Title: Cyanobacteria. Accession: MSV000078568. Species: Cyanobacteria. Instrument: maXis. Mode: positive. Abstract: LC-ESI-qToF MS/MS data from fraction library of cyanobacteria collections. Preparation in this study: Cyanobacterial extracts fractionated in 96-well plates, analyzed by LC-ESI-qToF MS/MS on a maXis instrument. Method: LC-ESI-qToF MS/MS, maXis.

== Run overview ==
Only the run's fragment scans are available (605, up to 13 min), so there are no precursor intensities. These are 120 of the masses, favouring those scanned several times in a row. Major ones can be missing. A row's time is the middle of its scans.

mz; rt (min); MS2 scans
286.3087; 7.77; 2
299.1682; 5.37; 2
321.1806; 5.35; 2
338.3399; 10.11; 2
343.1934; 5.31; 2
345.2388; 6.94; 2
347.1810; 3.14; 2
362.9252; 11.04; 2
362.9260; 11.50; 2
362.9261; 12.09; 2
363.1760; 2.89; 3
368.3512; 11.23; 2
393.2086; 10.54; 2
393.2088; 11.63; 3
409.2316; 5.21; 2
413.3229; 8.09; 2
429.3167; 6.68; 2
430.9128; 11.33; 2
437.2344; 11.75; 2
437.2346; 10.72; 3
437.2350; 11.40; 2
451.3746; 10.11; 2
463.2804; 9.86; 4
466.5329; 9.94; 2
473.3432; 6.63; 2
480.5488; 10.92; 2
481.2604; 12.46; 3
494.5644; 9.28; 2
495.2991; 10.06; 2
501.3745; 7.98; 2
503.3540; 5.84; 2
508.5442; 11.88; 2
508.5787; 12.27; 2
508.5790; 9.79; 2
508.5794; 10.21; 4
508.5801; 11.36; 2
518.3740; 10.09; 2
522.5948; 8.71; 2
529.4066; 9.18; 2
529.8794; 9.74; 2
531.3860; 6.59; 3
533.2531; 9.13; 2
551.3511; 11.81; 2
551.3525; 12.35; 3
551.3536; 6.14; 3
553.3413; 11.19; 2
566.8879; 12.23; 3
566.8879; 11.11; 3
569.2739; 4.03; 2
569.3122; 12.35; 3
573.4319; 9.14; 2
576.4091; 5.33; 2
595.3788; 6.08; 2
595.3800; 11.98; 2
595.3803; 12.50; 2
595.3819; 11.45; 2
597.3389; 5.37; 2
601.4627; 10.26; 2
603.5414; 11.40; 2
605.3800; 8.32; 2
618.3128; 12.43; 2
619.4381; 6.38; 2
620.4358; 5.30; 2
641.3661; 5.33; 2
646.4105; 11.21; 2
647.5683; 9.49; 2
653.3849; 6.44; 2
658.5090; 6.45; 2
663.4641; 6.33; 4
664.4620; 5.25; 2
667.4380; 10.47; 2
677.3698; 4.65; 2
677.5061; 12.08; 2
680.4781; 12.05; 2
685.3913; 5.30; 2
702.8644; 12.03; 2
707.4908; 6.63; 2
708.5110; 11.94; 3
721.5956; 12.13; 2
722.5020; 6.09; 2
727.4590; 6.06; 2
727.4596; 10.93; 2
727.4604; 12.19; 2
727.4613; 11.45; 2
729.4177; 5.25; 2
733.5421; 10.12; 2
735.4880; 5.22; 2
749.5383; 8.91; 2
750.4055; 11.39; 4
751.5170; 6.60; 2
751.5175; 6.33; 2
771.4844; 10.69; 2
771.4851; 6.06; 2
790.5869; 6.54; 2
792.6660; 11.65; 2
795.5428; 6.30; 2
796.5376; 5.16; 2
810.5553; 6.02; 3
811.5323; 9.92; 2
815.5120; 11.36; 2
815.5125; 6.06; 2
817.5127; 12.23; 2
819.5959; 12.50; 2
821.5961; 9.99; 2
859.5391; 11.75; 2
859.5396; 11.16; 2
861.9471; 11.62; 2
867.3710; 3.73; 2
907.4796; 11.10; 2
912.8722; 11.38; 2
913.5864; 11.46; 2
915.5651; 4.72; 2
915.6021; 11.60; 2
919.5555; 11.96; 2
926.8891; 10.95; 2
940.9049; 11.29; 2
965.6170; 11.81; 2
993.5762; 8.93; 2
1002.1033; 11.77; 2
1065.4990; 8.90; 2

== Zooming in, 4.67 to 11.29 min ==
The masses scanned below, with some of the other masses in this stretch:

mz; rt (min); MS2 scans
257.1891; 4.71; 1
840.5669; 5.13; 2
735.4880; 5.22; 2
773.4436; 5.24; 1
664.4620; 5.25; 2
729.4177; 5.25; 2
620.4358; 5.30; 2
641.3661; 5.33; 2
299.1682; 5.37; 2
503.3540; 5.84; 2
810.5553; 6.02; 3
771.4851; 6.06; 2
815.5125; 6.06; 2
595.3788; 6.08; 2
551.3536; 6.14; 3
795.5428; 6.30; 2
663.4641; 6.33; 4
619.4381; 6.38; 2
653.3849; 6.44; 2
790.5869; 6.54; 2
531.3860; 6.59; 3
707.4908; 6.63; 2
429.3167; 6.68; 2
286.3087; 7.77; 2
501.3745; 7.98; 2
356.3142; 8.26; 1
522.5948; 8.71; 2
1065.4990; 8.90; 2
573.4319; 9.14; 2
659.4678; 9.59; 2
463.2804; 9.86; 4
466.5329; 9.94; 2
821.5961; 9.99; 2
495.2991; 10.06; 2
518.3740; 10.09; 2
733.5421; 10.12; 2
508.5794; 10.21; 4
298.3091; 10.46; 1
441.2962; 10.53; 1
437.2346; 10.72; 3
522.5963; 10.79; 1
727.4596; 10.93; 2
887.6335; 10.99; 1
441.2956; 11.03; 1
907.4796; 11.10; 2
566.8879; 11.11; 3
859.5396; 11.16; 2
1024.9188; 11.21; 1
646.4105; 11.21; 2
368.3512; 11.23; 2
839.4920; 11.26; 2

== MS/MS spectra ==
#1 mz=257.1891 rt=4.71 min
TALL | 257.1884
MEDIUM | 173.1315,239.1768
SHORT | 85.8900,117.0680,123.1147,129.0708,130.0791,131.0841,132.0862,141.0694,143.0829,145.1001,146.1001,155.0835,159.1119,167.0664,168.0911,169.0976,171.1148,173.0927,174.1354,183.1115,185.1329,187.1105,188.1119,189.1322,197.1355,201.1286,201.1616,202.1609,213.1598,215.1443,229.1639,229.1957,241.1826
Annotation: Best ion formula, uncertain: C18H25O+. (p = 0.81).
Structure candidates for C18H24O [M+H]+, most likely first:
CC(=O)c1c2c(cc3c1CCC3(C)C)C(C)(C)CC2 0.18
CC(C)c1ccc2c(c1)CCC1C(=O)CCCC21C 0.11
CC(=O)c1c2c(cc3c1C(C)(C)CC3)C(C)(C)CC2 0.10
other 0.61
Peak assignments:
m/z 257.1884 precursor
m/z 239.1768 C18H23+ (H2O lost)
m/z 229.1957 C17H25+ (CO lost)
m/z 215.1443 C15H19O+ (C3H6 lost)
m/z 201.1616 C15H21+ (C3H4O lost)
m/z 201.1286 C14H17O+ (C4H8 lost)
m/z 187.1105 C13H15O+ (C5H10 lost)
m/z 185.1329 C14H17+ (C4H8O lost)
m/z 173.1315 C13H17+ (C5H8O lost)
m/z 171.1148 C13H15+ (C5H10O lost)
m/z 145.1001 C11H13+
m/z 141.0694 C11H9+
m/z 131.0841 C10H11+
m/z 129.0708 C10H9+
m/z 117.0680 C9H9+

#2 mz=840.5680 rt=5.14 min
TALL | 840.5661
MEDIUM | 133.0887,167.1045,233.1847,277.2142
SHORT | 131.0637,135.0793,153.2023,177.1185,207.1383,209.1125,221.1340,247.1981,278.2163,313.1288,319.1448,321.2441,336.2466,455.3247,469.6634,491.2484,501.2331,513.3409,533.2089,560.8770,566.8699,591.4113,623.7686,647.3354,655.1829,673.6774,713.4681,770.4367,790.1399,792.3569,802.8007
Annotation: Best ion formula, uncertain: C42H82NO15+. This spectrum alone may not be enough to confirm it.

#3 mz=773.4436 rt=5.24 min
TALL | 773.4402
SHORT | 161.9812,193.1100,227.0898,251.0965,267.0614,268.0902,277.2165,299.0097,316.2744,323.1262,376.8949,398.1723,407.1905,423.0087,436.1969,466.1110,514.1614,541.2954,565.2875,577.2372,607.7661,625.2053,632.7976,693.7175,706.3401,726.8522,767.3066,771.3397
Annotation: Best ion formula, uncertain: C41H66NaO12+. A better scan would help confirm this.

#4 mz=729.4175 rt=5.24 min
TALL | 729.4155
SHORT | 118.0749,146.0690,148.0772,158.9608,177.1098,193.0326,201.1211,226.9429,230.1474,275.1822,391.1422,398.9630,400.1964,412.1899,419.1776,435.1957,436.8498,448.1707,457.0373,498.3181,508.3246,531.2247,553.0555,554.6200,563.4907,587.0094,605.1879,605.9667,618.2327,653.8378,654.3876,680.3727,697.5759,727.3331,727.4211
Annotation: Best ion formula, uncertain: C36H66KO12+. This ion alone may not settle the call.

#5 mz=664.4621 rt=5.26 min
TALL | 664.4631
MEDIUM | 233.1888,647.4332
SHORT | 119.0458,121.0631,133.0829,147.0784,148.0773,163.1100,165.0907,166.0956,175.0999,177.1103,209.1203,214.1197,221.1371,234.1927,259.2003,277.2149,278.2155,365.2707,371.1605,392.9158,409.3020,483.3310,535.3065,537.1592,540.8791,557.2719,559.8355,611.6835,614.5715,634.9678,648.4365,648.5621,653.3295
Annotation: Best ion formula, uncertain: C34H66NO11+. (p = 0.58).
Peak assignments:
m/z 664.4631 precursor
m/z 648.4365 C33H62NO11+ (CH4 lost)
m/z 647.4332 C34H63O11+ (NH3 lost)
m/z 535.3065 C26H47O11+
m/z 365.2707 C22H37O4+
m/z 277.2149 C18H29O2+
m/z 233.1888 C16H25O+
m/z 221.1371 C10H21O5+
m/z 177.1103 C8H17O4+
m/z 165.0907 C10H13O2+
m/z 163.1100 C11H15O+
m/z 121.0631 C8H9O+

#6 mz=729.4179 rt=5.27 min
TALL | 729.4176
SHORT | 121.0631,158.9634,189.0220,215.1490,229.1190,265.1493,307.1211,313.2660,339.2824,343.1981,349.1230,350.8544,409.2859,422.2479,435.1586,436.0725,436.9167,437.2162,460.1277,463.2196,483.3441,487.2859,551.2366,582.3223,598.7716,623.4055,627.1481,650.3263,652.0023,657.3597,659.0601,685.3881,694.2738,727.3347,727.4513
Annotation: Best ion formula, uncertain: C36H66KO12+. This ion alone may not settle the call.

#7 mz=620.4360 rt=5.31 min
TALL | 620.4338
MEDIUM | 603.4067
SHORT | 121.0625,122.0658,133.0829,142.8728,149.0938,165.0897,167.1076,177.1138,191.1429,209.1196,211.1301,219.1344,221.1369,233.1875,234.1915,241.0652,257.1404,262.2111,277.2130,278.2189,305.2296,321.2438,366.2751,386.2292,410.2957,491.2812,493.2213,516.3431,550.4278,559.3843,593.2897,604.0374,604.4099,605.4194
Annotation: Tentatively Igepal CA, CC(C)(C)CC(C)(C)c1ccc(OCCOCCOCCOCCOCCOCCOCCOCCOCCO)cc1 (C32H58O10, [M+NH4]+). (p = 0.55). Class: Benzene and substituted derivatives.
Structure candidates for C32H58O10 [M+NH4]+, most likely first:
Igepal CA, CC(C)(C)CC(C)(C)c1ccc(OCCOCCOCCOCCOCCOCCOCCOCCOCCO)cc1 0.55
CCCCCCCCc1ccc(OCCOCCOCCOCCOCCOCCOCCOCCOCCO)cc1 0.13
other 0.32
Peak assignments:
m/z 620.4338 precursor
m/z 603.4067 C32H59O10+ (NH3 lost)
m/z 559.3843 C30H55O9+ (C2H7NO lost)
m/z 550.4278 C29H60NO8+ (C3H2O2 lost)
m/z 491.2812 C24H43O10+
m/z 321.2438 C20H33O3+
m/z 277.2130 C18H29O2+
m/z 233.1875 C16H25O+
m/z 221.1369 C10H21O5+
m/z 191.1429 C13H19O+
m/z 177.1138 C8H17O4+
m/z 167.1076 C10H15O2+
m/z 165.0897 C10H13O2+

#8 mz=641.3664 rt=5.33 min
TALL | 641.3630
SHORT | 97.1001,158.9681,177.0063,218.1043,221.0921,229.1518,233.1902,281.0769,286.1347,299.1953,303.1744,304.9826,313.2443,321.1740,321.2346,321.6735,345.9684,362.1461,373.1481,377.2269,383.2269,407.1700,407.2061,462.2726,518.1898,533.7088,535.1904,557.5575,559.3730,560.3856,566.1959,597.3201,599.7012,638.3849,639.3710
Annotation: Elutes with scan 7, and together they fit one molecule, C32H58O10, as [M+NH4]+ there and [M+K]+ here. That would make the ion C32H58KO10+.

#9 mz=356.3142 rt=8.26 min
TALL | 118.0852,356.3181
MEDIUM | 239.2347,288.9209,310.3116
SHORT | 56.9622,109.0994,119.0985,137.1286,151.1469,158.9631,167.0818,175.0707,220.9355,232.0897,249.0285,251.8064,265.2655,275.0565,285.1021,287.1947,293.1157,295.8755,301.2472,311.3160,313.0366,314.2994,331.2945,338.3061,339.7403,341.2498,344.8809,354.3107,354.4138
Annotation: Tentatively N-Palmitoyl valine, CCCCCCCCCCCCCCCC(=O)NC(C(=O)O)C(C)C or a related isomer (C21H41NO3, [M+H]+). (p = 0.54). Class: Carboxylic acids and derivatives.
Peak assignments:
m/z 356.3181 precursor
m/z 338.3061 C21H40NO2+ (H2O lost)
m/z 310.3116 C20H40NO+ (CH2O2 lost)
m/z 239.2347 C16H31O+
m/z 151.1469 C11H19+
m/z 118.0852 C5H12NO2+
m/z 109.0994 C8H13+

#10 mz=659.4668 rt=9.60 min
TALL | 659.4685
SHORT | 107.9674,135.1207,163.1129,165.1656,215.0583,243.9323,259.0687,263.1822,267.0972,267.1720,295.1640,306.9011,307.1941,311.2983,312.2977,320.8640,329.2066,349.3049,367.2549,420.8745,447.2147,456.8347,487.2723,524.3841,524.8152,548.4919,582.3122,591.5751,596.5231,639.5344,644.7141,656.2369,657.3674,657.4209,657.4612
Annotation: Best ion formula, uncertain: C34H68NaO10+. This ion alone may not settle the call.

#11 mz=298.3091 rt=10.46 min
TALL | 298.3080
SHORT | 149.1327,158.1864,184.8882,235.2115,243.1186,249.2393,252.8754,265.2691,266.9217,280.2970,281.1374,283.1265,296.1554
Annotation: Best ion formula, uncertain: C19H40NO+. A better scan would help confirm this.

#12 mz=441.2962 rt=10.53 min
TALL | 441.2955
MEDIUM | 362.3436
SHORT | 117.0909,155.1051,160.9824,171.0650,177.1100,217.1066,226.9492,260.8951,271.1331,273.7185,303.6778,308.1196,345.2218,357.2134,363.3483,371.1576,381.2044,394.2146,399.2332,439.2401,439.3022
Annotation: Best ion formula, uncertain: C26H42NaO4+. A better scan would help confirm this.

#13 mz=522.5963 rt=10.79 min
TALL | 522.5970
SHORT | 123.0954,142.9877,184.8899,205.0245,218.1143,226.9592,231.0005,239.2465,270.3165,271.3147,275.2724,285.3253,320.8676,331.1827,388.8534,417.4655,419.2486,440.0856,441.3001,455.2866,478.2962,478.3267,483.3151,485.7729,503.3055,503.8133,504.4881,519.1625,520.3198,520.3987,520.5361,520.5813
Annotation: Best ion formula, uncertain: C36H76N+.

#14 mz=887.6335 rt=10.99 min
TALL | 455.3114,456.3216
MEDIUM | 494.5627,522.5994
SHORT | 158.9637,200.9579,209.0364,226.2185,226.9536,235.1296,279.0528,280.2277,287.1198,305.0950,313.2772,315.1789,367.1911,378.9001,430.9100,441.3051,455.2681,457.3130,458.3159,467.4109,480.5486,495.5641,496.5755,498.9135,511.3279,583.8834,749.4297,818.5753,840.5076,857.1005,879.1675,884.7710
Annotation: Best ion formula, uncertain: C54H88NaO8+. A better scan would help confirm this. (p = 0.88).
Peak assignments:
m/z 313.2772 C19H37O3+
m/z 279.0528 C13H11O7+
m/z 235.1296 C12H20NaO3+

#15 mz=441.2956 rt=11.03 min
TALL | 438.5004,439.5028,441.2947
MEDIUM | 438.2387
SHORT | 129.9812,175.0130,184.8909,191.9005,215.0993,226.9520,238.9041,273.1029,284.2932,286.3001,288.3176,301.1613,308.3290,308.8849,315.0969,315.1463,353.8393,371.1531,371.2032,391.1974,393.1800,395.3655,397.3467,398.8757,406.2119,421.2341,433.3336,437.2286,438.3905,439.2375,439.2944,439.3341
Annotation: Best ion formula, uncertain: C26H42NaO4+. A better scan would help confirm this. Some main peaks are unassigned, so the spectrum may be mixed.

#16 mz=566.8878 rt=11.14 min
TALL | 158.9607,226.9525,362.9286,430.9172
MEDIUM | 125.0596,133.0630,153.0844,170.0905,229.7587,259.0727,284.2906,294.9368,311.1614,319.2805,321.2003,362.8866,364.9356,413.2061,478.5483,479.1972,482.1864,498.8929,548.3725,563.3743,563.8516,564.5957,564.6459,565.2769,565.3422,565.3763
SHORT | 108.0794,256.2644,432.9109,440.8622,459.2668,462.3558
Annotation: Reads as salt cluster ion. A better scan would help confirm this. (p = 0.71)

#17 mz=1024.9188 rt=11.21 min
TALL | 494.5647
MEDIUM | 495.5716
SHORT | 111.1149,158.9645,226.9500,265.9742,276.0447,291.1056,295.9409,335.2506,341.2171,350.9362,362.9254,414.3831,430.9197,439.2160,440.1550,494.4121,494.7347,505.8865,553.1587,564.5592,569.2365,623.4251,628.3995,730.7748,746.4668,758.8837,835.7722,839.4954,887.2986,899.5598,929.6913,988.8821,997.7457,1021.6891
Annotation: Best ion formula, uncertain: C66H122NO6+. A better scan would help confirm this. (p = 0.66).
Peak assignments:
m/z 835.7722 C53H103O6+
m/z 730.7748 C50H100NO+
m/z 494.5647 C34H72N+
m/z 111.1149 C8H15+

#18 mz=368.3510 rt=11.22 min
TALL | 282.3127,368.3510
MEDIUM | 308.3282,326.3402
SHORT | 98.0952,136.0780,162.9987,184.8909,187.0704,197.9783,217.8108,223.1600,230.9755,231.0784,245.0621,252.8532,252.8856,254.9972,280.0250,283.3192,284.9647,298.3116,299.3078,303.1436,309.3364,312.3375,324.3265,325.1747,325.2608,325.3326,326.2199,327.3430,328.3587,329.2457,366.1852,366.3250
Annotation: Best ion formula, uncertain: C23H46NO2+. (p = 0.60).
Peak assignments:
m/z 368.3510 precursor
m/z 326.3402 C21H44NO+ (C2H2O lost)
m/z 324.3265 C21H42NO+ (C2H4O lost)
m/z 308.3282 C21H42N+ (C2H4O2 lost)
m/z 282.3127 C19H40N+ (C4H6O2 lost)
m/z 98.0952 C6H12N+

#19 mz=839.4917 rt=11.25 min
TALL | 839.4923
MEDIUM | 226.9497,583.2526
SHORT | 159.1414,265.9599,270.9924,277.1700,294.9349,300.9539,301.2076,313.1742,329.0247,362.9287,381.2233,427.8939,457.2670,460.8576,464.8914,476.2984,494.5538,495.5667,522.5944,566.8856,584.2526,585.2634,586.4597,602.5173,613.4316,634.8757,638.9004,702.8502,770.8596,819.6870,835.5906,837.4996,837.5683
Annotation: Best ion formula, uncertain: C46H72NaO12+.

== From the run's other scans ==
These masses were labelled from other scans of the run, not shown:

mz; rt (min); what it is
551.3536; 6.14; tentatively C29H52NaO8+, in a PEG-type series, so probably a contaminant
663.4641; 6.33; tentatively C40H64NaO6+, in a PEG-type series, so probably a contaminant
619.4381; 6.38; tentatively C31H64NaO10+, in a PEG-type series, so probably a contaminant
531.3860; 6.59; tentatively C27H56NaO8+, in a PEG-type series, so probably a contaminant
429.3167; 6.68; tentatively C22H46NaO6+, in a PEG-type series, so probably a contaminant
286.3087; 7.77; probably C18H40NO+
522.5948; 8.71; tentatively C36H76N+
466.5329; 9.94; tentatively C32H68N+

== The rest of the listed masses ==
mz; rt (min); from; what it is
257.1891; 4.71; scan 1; tentatively C18H25O+
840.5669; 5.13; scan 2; tentatively C42H82NO15+
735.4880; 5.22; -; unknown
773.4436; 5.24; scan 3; tentatively C41H66NaO12+, in a PEG-type series, so probably a contaminant
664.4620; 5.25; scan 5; tentatively C34H66NO11+
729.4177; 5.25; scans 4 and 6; tentatively C36H66KO12+, in a PEG-type series, so probably a contaminant
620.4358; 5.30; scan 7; tentatively Igepal CA, C32H58O10 [M+NH4]+, usually a lab contaminant
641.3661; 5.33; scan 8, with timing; probably [M+K]+ of the molecule that gives 620.4358 (tentatively Igepal CA), usually a lab contaminant
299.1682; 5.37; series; likely an ethoxylated polymer, in a series 44.026 Da apart in neutral mass
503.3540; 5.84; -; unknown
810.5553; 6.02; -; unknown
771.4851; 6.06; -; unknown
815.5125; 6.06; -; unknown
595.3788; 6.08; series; likely an ethoxylated polymer, in a series 44.026 Da apart in neutral mass
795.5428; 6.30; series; likely an ethoxylated polymer, in a series 44.026 Da apart in neutral mass
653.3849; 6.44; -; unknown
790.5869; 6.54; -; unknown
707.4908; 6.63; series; likely an ethoxylated polymer, in a series 44.026 Da apart in neutral mass
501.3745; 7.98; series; likely an ethoxylated polymer, in a series 44.026 Da apart in neutral mass
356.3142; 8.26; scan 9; tentatively N-Palmitoyl valine or an isomer, C21H41NO3 [M+H]+
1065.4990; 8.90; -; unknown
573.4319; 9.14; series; likely an ethoxylated polymer, in a series 44.026 Da apart in neutral mass
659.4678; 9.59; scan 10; tentatively C34H68NaO10+
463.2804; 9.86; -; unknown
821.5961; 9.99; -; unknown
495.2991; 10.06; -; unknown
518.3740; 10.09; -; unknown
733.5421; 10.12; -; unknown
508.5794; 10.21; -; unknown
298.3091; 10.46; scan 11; tentatively C19H40NO+
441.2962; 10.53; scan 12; tentatively C26H42NaO4+
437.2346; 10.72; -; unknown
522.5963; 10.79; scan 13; tentatively C36H76N+
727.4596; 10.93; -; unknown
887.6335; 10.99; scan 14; tentatively C54H88NaO8+
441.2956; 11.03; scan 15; tentatively C26H42NaO4+ (the spectrum may be mixed)
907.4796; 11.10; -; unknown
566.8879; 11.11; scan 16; probably a salt cluster ion
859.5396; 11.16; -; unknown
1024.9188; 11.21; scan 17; tentatively C66H122NO6+
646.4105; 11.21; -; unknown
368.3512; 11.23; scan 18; tentatively C23H46NO2+
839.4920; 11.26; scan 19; tentatively C46H72NaO12+

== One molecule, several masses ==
- At 5.30 min, 2 masses probably come from one molecule, tentatively Igepal CA (C32H58O10), usually a lab contaminant: 620.4358 [M+NH4]+ and 641.3661 [M+K]+.